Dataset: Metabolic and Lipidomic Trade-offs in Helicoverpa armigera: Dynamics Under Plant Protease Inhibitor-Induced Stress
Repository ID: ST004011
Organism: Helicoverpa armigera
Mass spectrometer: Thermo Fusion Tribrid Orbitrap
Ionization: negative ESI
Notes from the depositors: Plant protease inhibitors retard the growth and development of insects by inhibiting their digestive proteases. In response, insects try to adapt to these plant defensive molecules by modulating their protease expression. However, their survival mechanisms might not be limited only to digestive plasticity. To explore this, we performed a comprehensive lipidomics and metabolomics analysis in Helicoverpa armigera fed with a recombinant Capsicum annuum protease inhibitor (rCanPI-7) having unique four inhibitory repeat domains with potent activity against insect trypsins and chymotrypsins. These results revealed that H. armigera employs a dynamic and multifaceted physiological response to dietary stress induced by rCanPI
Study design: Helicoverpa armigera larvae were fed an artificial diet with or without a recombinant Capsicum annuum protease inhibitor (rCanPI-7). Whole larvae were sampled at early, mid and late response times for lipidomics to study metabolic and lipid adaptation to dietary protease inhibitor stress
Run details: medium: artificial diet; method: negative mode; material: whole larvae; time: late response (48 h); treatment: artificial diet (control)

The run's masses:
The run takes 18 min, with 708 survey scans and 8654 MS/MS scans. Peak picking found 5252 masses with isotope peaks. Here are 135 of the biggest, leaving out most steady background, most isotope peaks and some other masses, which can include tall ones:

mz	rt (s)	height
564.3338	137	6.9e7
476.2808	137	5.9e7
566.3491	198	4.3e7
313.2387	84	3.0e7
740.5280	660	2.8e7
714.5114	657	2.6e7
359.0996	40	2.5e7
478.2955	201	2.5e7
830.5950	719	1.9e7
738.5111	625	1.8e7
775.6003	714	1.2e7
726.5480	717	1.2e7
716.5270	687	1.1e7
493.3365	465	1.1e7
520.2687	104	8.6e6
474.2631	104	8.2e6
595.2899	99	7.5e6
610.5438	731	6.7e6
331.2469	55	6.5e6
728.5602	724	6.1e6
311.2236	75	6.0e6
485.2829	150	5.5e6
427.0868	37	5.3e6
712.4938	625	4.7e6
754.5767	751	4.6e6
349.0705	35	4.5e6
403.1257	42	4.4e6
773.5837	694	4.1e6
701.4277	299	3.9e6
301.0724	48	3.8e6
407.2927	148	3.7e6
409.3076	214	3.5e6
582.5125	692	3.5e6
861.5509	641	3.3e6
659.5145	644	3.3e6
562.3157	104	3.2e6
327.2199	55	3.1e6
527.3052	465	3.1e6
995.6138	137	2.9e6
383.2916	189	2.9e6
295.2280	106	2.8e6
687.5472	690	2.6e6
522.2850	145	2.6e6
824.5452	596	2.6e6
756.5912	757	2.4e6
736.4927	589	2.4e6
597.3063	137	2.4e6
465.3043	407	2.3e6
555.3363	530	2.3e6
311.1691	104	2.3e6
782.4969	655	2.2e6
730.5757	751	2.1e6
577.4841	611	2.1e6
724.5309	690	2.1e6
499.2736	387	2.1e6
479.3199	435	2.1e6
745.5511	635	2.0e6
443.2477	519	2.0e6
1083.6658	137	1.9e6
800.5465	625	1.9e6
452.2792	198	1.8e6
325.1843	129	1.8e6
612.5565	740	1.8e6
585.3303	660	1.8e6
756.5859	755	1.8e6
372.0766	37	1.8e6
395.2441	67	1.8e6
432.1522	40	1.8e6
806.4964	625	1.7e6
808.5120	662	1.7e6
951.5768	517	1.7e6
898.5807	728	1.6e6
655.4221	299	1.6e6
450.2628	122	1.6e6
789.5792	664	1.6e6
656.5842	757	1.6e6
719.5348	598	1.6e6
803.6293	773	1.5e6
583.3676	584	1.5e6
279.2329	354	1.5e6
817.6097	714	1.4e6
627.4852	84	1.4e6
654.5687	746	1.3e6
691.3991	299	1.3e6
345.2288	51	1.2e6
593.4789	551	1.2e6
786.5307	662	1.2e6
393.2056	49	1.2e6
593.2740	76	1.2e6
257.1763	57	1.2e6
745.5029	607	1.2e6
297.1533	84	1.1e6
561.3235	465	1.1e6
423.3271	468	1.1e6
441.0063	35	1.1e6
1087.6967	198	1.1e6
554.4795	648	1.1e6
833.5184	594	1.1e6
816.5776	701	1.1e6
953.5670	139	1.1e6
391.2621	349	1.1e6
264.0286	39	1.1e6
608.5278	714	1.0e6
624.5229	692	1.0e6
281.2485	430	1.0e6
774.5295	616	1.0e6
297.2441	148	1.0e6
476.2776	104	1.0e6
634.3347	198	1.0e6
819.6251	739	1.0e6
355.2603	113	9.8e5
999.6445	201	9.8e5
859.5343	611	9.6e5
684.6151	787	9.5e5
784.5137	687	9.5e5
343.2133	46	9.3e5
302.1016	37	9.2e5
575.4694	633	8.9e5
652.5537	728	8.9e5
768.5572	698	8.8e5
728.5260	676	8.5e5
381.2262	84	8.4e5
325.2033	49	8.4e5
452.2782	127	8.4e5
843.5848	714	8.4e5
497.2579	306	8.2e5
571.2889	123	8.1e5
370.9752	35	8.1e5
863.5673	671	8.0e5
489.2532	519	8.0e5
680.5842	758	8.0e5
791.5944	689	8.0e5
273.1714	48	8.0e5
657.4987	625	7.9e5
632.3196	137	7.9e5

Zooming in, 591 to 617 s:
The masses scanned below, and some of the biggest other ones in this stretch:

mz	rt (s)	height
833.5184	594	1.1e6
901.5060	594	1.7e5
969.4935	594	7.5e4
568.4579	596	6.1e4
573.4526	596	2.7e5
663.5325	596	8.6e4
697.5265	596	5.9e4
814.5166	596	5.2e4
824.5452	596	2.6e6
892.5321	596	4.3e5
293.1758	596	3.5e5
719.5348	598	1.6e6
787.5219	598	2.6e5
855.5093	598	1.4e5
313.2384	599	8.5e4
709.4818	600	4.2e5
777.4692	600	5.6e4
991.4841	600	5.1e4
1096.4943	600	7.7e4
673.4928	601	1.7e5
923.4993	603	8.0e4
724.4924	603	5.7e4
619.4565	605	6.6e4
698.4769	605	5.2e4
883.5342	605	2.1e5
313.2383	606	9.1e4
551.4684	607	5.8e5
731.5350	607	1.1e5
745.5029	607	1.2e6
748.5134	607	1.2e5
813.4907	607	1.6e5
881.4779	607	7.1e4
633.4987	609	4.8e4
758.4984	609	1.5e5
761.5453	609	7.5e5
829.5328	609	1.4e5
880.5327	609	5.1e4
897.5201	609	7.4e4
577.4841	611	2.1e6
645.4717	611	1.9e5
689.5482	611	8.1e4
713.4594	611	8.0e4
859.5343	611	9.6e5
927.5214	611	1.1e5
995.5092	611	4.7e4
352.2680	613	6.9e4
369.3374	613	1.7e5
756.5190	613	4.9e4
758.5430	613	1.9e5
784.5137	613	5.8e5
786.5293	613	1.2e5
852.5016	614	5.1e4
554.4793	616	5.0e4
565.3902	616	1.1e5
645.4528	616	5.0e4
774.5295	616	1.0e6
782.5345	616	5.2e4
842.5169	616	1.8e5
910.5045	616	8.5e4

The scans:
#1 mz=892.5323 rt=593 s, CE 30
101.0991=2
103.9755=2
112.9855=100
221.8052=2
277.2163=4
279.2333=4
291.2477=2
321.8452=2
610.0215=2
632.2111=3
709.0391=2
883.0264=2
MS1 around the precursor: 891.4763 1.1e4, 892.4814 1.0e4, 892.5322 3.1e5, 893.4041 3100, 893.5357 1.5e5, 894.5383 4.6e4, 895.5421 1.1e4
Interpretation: Composition C46H80NNaO12P-; not identified further. This ion alone may not settle the call.
Fragment ions:
- m/z 112.9855 C2H2NaO4-
- m/z 279.2333 C18H31O2-

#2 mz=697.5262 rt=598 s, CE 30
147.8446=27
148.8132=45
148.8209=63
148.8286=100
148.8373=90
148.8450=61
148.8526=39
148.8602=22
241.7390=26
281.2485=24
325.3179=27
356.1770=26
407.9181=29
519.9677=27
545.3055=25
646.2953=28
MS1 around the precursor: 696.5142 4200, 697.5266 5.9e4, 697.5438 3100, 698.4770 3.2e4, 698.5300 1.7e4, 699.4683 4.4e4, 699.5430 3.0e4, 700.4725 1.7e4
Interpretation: Reads as inorganic or metal-containing ion.

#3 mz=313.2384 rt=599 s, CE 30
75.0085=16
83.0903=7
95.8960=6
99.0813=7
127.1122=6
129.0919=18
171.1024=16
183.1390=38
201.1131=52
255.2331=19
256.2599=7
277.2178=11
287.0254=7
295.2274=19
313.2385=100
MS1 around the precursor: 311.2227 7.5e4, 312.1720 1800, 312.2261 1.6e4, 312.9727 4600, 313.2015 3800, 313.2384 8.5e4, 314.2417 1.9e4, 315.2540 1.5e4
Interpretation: Composition C18H33O4-; not identified further. Likely class: Fatty Acyls.
Fragment ions:
- m/z 75.0085 C2H3O3-
- m/z 99.0813 C6H11O-
- m/z 127.1122 C8H15O-
- m/z 129.0919 C7H13O2-
- m/z 171.1024 C9H15O3-
- m/z 183.1390 C11H19O2-
- m/z 201.1131 C10H17O4-
- m/z 255.2331 C16H31O2- (C2H2O2 lost)
- m/z 277.2178 C18H29O2- (2 H2O lost)
- m/z 295.2274 C18H31O3- (H2O lost)
- m/z 313.2385 C18H33O4- precursor

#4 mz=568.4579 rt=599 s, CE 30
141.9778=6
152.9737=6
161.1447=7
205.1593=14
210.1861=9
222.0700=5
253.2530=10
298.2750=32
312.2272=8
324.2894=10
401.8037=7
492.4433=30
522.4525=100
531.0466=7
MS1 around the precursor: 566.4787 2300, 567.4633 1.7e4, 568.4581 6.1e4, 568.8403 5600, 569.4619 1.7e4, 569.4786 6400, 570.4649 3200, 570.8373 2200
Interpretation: Composition C33H62NO6-; not identified further.
Fragment ions:
- m/z 141.9778 C4NO5-
- m/z 205.1593 C14H21O-
- m/z 210.1861 C13H24NO-
- m/z 253.2530 C17H33O-
- m/z 298.2750 C18H36NO2-
- m/z 324.2894 C20H38NO2-
- m/z 492.4433 C31H58NO3- (C2H4O3 lost)
- m/z 522.4525 C32H60NO4- (CH2O2 lost)

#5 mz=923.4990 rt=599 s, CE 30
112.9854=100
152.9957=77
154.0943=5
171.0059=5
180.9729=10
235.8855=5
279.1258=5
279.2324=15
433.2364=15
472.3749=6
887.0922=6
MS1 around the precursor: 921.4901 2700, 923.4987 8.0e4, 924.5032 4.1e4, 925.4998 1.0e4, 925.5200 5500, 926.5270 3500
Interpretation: Likely formula C45H82O15P2 ([M-H]-, ion C45H81O15P2-).
Fragment ions:
- m/z 152.9957 C3H6O5P-
- m/z 171.0059 C3H8O6P-
- m/z 279.2324 C18H31O2-

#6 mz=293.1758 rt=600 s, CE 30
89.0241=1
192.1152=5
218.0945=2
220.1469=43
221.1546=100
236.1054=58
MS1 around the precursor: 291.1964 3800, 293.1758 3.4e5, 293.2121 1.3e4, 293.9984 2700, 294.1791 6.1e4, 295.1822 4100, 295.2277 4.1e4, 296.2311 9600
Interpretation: Precursor ion composition C17H25O4-; no structure assigned.
Fragment ions:
- m/z 220.1469 C14H20O2-•
- m/z 221.1546 C14H21O2- (C3H4O2 lost)
- m/z 236.1054 C13H16O4-•

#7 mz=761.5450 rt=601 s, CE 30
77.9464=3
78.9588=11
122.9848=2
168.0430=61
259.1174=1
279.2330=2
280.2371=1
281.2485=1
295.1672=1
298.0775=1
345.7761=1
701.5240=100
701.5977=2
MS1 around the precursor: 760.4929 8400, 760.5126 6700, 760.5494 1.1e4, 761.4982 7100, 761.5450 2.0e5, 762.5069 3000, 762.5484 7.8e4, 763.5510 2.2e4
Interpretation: Likely formula C39H77N2O7P ([M+HCOO]-, ion C40H78N2O9P-).
Fragment ions:
- m/z 78.9588 O3P-
- m/z 168.0430 C4H11NO4P-
- m/z 701.5240 C38H74N2O7P- (C2H4O2 lost)

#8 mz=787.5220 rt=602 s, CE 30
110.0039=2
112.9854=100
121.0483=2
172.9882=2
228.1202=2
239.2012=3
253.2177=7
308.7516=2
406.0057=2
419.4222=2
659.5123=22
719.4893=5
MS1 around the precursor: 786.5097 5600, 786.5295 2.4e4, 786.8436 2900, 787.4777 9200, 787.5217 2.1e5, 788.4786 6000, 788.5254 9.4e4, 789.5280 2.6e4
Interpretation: Composition C39H77N2NaO10P-; not identified further. This ion alone may not settle the call.
Fragment ions:
- m/z 112.9854 C2H2NaO4-
- m/z 253.2177 C16H29O2-

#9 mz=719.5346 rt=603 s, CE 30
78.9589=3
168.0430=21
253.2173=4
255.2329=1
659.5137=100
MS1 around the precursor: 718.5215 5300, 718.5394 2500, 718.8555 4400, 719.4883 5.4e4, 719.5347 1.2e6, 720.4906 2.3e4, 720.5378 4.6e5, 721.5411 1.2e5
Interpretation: SM 32:1;O2, C37H75N2O6P, [M+HCOO]-; sphingomyelin by its class-specific fragments. Sum composition; the individual chains are not resolved.
Fragment ions:
- m/z 168.0430 C4H11NO4P-
- m/z 659.5137 C36H72N2O6P- (C2H4O2 lost)

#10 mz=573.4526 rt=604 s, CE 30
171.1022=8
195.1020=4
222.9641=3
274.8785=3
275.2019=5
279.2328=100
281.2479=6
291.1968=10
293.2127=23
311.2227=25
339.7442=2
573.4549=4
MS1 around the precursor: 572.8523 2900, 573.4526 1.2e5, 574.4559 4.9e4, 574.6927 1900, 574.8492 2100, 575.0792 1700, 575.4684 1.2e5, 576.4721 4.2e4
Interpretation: Composition C36H61O5-; not identified further. Likely class: Fatty Acyls.
Fragment ions:
- m/z 171.1022 C9H15O3-
- m/z 275.2019 C18H27O2-
- m/z 279.2328 C18H31O2-
- m/z 281.2479 C18H33O2-
- m/z 291.1968 C18H27O3-
- m/z 293.2127 C18H29O3-
- m/z 311.2227 C18H31O4-
- m/z 573.4549 C36H61O5- precursor

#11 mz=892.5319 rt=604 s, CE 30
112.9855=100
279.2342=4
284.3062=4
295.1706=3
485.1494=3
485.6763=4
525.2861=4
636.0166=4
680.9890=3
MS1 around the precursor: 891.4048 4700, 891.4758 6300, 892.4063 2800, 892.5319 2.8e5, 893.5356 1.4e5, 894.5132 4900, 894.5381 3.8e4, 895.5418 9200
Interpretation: Composition C46H80NNaO12P-; not identified further. This ion alone may not settle the call.
Fragment ions:
- m/z 112.9855 C2H2NaO4-

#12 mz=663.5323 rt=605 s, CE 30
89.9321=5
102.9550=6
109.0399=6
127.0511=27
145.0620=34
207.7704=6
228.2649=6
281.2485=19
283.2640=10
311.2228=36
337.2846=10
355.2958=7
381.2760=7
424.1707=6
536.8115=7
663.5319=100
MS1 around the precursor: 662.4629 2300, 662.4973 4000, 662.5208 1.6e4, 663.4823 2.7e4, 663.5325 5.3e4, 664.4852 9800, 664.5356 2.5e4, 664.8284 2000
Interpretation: Likely formula C39H72N2O6 ([M-H]-, ion C39H71N2O6-).
Fragment ions:
- m/z 109.0399 C5H5N2O-
- m/z 127.0511 C5H7N2O2-
- m/z 145.0620 C5H9N2O3-
- m/z 281.2485 C18H33O2-
- m/z 283.2640 C18H35O2-
- m/z 311.2228 C18H31O4-
- m/z 337.2846 C20H37N2O2-
- m/z 355.2958 C20H39N2O3-
- m/z 381.2760 C21H37N2O4-
- m/z 663.5319 C39H71N2O6- precursor
Candidates for C39H72N2O6 [M-H]-, with the chance of each:
- CCCCCCCCC=CCCCCCCCC(=O)OC(CCCCCCCC)CCCCCCC(=O)NC(CCC(N)=O)C(=O)O (in silico), p=0.07
- CCCCCCCCC=CCCCCCCCC(=O)OCCCCCCCCCCCCCCCC(=O)NC(CCC(N)=O)C(=O)O (in silico), p=0.05
- CCCCCCCCC=CCCCCCCCC(=O)OC(CCCCCCCCC)CCCCCC(=O)NC(CCC(N)=O)C(=O)O (in silico), p=0.04
- not listed, p=0.84

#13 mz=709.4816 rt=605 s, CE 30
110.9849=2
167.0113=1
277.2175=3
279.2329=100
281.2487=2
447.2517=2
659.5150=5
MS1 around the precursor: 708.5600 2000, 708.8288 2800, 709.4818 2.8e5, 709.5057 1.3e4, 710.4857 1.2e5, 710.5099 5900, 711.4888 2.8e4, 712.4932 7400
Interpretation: [M-H]- of *OCC(COP(=O)(O)OC)O* with * = 2 chains, 36:4 in total, C40H71O8P; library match, given at the level the spectrum supports. Sum composition; the individual chains are not resolved.
Fragment ions:
- m/z 110.9849 CH4O4P-
- m/z 167.0113 C4H8O5P-
- m/z 277.2175 C18H29O2-
- m/z 279.2329 C18H31O2-
- m/z 281.2487 C18H33O2-
- m/z 447.2517 C22H40O7P-

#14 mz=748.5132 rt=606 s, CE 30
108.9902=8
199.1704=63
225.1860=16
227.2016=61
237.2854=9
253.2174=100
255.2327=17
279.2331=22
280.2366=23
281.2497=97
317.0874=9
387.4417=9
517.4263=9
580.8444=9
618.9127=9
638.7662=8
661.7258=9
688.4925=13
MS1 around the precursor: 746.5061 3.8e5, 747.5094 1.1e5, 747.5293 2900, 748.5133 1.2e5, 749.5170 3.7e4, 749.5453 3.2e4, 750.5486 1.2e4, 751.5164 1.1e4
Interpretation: phosphatidylcholine; PC 30:1; C38H74NO8P; [M+HCOO]-. Sum composition; the individual chains are not resolved.
Fragment ions:
- m/z 199.1704 C12H23O2-
- m/z 225.1860 C14H25O2-
- m/z 227.2016 C14H27O2-
- m/z 253.2174 C16H29O2-
- m/z 255.2327 C16H31O2-
- m/z 279.2331 C18H31O2-
- m/z 281.2497 C18H33O2-
- m/z 517.4263 C33H57O4-
- m/z 688.4925 C37H71NO8P- (C2H4O2 lost)

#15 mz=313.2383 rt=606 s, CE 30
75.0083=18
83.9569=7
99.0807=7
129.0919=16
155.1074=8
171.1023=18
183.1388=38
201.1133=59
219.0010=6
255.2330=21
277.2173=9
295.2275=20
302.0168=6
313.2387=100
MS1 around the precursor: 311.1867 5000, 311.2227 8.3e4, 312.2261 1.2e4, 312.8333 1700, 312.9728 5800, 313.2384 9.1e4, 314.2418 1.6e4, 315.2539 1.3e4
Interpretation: Composition C18H33O4-; not identified further.
Fragment ions:
- m/z 75.0083 C2H3O3-
- m/z 99.0807 C6H11O-
- m/z 129.0919 C7H13O2-
- m/z 155.1074 C9H15O2-
- m/z 171.1023 C9H15O3-
- m/z 183.1388 C11H19O2-
- m/z 201.1133 C10H17O4-
- m/z 255.2330 C16H31O2- (C2H2O2 lost)
- m/z 277.2173 C18H29O2- (2 H2O lost)
- m/z 295.2275 C18H31O3- (H2O lost)
- m/z 313.2387 C18H33O4- precursor

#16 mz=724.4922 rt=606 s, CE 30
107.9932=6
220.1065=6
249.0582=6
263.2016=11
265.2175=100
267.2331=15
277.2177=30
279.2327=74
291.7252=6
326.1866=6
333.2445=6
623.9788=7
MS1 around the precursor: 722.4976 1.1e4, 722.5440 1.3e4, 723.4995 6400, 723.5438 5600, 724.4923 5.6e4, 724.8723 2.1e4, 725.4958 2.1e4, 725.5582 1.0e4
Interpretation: Appears at about the same time as scan 14, and together they fit one molecule, C38H74NO8P, as [M+HCOO]- there and [M+Na-2H]- here. Without that clue: Likely formula C40H72NO8P ([M-H]-, ion C40H71NO8P-).
Fragment ions:
- m/z 107.9932 CH2NO5-
- m/z 263.2016 C17H27O2-
- m/z 265.2175 C17H29O2-
- m/z 267.2331 C17H31O2-
- m/z 277.2177 C18H29O2-
- m/z 279.2327 C18H31O2-
- m/z 333.2445 C21H33O3-

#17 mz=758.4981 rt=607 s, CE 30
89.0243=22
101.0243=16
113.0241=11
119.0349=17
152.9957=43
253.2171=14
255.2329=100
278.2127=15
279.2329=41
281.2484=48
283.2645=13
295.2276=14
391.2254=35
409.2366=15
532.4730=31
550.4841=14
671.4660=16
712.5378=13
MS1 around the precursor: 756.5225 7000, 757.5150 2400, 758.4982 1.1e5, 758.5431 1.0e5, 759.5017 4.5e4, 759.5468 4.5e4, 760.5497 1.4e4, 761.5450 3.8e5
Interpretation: PS 34:2, C40H74NO10P, [M-H]-; phosphatidylserine by its class-specific fragments.
Fragment ions:
- m/z 89.0243 C3H5O3-
- m/z 101.0243 C4H5O3-
- m/z 113.0241 C5H5O3-
- m/z 119.0349 C4H7O4-
- m/z 152.9957 C3H6O5P-
- m/z 253.2171 C16H29O2-
- m/z 255.2329 C16H31O2-
- m/z 278.2127 C17H28NO2-
- m/z 279.2329 C18H31O2-
- m/z 281.2484 C18H33O2-
- m/z 283.2645 C18H35O2-
- m/z 295.2276 C18H31O3-
- m/z 532.4730 C34H62NO3-
- m/z 550.4841 C34H64NO4-
- m/z 671.4660 C37H68O8P- (C3H5NO2 lost)

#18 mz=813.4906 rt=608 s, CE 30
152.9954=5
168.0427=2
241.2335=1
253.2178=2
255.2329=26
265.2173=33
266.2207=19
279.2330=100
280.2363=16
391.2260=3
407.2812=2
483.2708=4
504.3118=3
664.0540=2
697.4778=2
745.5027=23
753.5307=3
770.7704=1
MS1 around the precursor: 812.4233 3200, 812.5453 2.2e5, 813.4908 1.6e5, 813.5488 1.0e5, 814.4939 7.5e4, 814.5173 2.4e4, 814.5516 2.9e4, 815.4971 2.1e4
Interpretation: Ion formula probably C41H75NaO12P-.
Fragment ions:
- m/z 255.2329 C16H31O2-
- m/z 265.2173 C17H29O2-
- m/z 279.2330 C18H31O2-

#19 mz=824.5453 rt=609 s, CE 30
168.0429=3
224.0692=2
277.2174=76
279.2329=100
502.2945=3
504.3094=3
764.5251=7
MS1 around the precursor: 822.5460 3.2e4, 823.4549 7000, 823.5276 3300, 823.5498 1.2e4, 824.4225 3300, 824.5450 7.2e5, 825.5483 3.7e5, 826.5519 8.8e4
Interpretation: Lipid: PC 18:2_18:3 (C44H78NO8P, [M+HCOO]-). Double-bond positions are not determined.
Fragment ions:
- m/z 277.2174 C18H29O2-
- m/z 279.2329 C18H31O2-
- m/z 764.5251 C43H75NO8P- (C2H4O2 lost)

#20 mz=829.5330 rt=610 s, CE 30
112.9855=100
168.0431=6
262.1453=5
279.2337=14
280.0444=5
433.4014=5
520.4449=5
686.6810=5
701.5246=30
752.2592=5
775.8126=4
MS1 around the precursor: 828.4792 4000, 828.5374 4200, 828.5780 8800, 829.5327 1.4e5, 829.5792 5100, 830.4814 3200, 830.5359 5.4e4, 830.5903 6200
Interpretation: Elutes with scan 7, and the two masses fit one molecule, C39H77N2O7P, as [M+HCOO]- there and [M+HCOO+HCOONa]- here. That would make the ion C41H79N2NaO11P-.
Fragment ions:
- m/z 112.9855 C2H2NaO4-
- m/z 262.1453 C15H20NO3-
- m/z 279.2337 C18H31O2-

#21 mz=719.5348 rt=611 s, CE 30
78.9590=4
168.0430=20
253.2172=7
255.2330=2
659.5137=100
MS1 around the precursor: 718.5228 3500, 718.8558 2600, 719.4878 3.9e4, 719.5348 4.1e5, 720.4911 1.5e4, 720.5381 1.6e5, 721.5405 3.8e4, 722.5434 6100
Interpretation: Level 3: SM 32:1;O2 | C37H75N2O6P | [M+HCOO]-. Only the total of carbons and double bonds is known.
Fragment ions:
- m/z 168.0430 C4H11NO4P-
- m/z 253.2172 C16H29O2-
- m/z 659.5137 C36H72N2O6P- (C2H4O2 lost)

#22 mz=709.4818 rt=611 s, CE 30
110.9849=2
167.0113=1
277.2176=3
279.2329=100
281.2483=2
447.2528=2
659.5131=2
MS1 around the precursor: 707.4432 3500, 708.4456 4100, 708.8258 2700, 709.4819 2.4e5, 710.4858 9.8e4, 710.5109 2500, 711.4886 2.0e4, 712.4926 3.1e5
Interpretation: C40H71O8P, seen as [M-H]-: *OCC(COP(=O)(O)OC)O* with * = 2 chains, 36:4 in total. Sum composition; the individual chains are not resolved.
Fragment ions:
- m/z 110.9849 CH4O4P-
- m/z 167.0113 C4H8O5P-
- m/z 277.2176 C18H29O2-
- m/z 279.2329 C18H31O2-
- m/z 281.2483 C18H33O2-
- m/z 447.2528 C22H40O7P-

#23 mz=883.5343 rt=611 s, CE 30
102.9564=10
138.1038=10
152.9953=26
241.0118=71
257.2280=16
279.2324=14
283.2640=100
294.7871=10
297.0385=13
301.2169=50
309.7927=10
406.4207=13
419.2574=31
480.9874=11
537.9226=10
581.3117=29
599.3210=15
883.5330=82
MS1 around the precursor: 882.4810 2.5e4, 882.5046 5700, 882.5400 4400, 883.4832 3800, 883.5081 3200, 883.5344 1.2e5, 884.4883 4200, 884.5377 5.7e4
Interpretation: [M-H]- of PI 18:0_20:5, C47H81O13P (rule-based lipid annotation). Double-bond positions are not determined.
Fragment ions:
- m/z 152.9953 C3H6O5P-
- m/z 241.0118 C6H10O8P-
- m/z 257.2280 C19H29-
- m/z 279.2324 C18H31O2-
- m/z 283.2640 C18H35O2-
- m/z 301.2169 C20H29O2-
- m/z 581.3117 C27H50O11P-
- m/z 599.3210 C27H52O12P-
- m/z 883.5330 C47H80O13P- precursor

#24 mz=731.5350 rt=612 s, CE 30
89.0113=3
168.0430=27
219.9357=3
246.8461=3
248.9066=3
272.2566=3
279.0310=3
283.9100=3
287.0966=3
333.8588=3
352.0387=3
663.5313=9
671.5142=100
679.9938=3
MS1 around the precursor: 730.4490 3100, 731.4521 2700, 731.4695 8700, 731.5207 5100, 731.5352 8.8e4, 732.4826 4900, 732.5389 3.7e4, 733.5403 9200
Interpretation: Fragments are those of a sphingomyelin. Mass fits SM 33:2;O2, C38H75N2O6P, as [M+HCOO]-.
Fragment ions:
- m/z 168.0430 C4H11NO4P-
- m/z 671.5142 C37H72N2O6P- (C2H4O2 lost)

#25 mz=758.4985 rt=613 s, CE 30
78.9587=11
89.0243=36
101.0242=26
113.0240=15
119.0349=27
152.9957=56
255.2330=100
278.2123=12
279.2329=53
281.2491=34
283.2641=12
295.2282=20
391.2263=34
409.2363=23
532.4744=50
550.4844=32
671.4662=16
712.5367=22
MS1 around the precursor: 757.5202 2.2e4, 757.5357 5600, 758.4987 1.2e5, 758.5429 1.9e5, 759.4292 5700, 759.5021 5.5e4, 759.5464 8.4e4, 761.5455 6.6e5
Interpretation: Composition C40H73NO10P-; not identified further.
Fragment ions:
- m/z 78.9587 O3P-
- m/z 89.0243 C3H5O3-
- m/z 101.0242 C4H5O3-
- m/z 113.0240 C5H5O3-
- m/z 119.0349 C4H7O4-
- m/z 152.9957 C3H6O5P-
- m/z 255.2330 C16H31O2-
- m/z 278.2123 C17H28NO2-
- m/z 279.2329 C18H31O2-
- m/z 281.2491 C18H33O2-
- m/z 283.2641 C18H35O2-
- m/z 295.2282 C18H31O3-
- m/z 532.4744 C34H62NO3-
- m/z 550.4844 C34H64NO4-
- m/z 671.4662 C37H68O8P- (C3H5NO2 lost)

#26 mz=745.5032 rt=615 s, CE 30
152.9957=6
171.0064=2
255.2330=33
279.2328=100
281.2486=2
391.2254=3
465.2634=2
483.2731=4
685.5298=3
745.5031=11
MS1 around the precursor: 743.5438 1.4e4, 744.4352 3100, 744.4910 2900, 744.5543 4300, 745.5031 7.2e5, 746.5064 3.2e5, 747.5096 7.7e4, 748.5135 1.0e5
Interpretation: PG 16:0_18:2, C40H75O10P, [M-H]-; phosphatidylglycerol (or its isomer BMP) by its class-specific fragments.
Fragment ions:
- m/z 152.9957 C3H6O5P-
- m/z 255.2330 C16H31O2-
- m/z 279.2328 C18H31O2-
- m/z 745.5031 C40H74O10P- precursor

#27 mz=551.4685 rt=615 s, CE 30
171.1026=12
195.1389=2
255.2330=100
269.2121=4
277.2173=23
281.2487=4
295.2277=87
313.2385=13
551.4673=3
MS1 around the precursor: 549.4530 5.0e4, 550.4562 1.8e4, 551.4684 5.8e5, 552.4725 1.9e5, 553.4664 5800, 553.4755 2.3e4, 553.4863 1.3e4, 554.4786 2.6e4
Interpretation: Composition C34H63O5-; not identified further.
Fragment ions:
- m/z 171.1026 C9H15O3-
- m/z 255.2330 C16H31O2-
- m/z 277.2173 C18H29O2-
- m/z 295.2277 C18H31O3-
- m/z 313.2385 C18H33O4-
- m/z 551.4673 C34H63O5- precursor

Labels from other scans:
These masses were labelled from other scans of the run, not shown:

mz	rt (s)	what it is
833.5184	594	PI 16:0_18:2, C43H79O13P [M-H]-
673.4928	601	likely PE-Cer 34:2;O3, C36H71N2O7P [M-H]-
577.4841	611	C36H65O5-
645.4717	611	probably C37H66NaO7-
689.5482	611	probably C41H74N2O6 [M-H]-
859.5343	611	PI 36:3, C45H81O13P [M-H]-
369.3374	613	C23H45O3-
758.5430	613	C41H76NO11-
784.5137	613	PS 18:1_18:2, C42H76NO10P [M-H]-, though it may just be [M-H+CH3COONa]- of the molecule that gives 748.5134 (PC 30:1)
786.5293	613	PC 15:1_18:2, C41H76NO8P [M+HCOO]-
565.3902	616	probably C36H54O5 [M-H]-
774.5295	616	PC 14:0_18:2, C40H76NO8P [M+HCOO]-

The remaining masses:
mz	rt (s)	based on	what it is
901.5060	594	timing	probably [M-H+HCOONa]- of the molecule that gives 833.5184 (PI 16:0_18:2)
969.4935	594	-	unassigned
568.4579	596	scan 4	C33H62NO6-
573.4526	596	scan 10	C36H61O5-
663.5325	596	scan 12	probably C39H72N2O6 [M-H]-
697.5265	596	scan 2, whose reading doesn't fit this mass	unassigned
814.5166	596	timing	probably [M+Cl]- of the molecule that gives 824.5452 (PC 18:2_18:3)
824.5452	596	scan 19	PC 18:2_18:3, C44H78NO8P [M+HCOO]-
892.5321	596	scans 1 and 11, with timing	probably [M+HCOO+HCOONa]- of the molecule that gives 824.5452 (PC 18:2_18:3)
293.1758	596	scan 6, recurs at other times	C17H25O4- (perhaps background, or a peak's tail)
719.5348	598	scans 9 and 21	SM 32:1;O2, C37H75N2O6P [M+HCOO]-
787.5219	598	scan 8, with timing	probably [M+HCOO+HCOONa]- of the molecule that gives 719.5348 (SM 32:1;O2)
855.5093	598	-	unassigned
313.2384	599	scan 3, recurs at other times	C18H33O4- (perhaps background, or a peak's tail)
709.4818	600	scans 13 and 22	probably C40H71O8P [M-H]-
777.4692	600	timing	probably [M-H+HCOONa]- of the molecule that gives 709.4818 (C40H71O8P)
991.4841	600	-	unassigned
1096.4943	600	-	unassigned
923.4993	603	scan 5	probably C45H82O15P2 [M-H]-
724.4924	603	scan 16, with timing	probably C40H72NO8P [M-H]-, though it may just be [M+Na-2H]- of the molecule that gives 748.5134 (PC 30:1)
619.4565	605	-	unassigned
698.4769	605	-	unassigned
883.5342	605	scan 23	PI 18:0_20:5, C47H81O13P [M-H]-
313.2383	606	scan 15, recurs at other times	C18H33O4- (perhaps background, or a peak's tail)
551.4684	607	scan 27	C34H63O5-
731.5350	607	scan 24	SM 33:2;O2, C38H75N2O6P [M+HCOO]-
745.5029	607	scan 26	PG 16:0_18:2 or its isomer BMP, C40H75O10P [M-H]-
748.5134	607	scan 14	PC 30:1, C38H74NO8P [M+HCOO]-
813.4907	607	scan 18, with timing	probably [M-H+HCOONa]- of the molecule that gives 745.5029 (PG 16:0_18:2 or its isomer BMP)
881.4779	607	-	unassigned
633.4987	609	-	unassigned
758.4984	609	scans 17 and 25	PS 34:2, C40H74NO10P [M-H]-
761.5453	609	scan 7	probably C39H77N2O7P [M+HCOO]-
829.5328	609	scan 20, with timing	probably [M+HCOO+HCOONa]- of the molecule that gives 761.5453 (C39H77N2O7P)
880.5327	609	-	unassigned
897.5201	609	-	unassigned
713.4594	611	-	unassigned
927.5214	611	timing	probably [M-H+HCOONa]- of the molecule that gives 859.5343 (PI 36:3)
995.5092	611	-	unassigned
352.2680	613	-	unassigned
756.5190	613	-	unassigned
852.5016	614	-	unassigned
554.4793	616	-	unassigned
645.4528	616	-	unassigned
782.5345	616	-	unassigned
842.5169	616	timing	probably [M+HCOO+HCOONa]- of the molecule that gives 774.5295 (PC 14:0_18:2)
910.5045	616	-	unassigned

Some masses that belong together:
- At 594 s, 2 masses probably come from one molecule, PI 16:0_18:2 (C43H79O13P): 833.5184 [M-H]- and 901.5060 [M-H+HCOONa]-.
- At 596 s, 3 masses probably come from one molecule, PC 18:2_18:3 (C44H78NO8P): 824.5452 [M+HCOO]-, 814.5166 [M+Cl]- and 892.5321 [M+HCOO+HCOONa]-.
- At 598 s, 2 masses probably come from one molecule, SM 32:1;O2 (C37H75N2O6P): 719.5348 [M+HCOO]- and 787.5219 [M+HCOO+HCOONa]-.
- At 600 s, 2 masses probably come from one molecule, C40H71O8P: 709.4818 [M-H]- and 777.4692 [M-H+HCOONa]-.
- At 607 s, 2 masses probably come from one molecule, PG 16:0_18:2 or its isomer BMP (C40H75O10P): 745.5029 [M-H]- and 813.4907 [M-H+HCOONa]-.
- At 609 s, 2 masses probably come from one molecule, C39H77N2O7P: 761.5453 [M+HCOO]- and 829.5328 [M+HCOO+HCOONa]-.
- At 611 s, 2 masses probably come from one molecule, PI 36:3 (C45H81O13P): 859.5343 [M-H]- and 927.5214 [M-H+HCOONa]-.
- At 616 s, 2 masses probably come from one molecule, PC 14:0_18:2 (C40H76NO8P): 774.5295 [M+HCOO]- and 842.5169 [M+HCOO+HCOONa]-.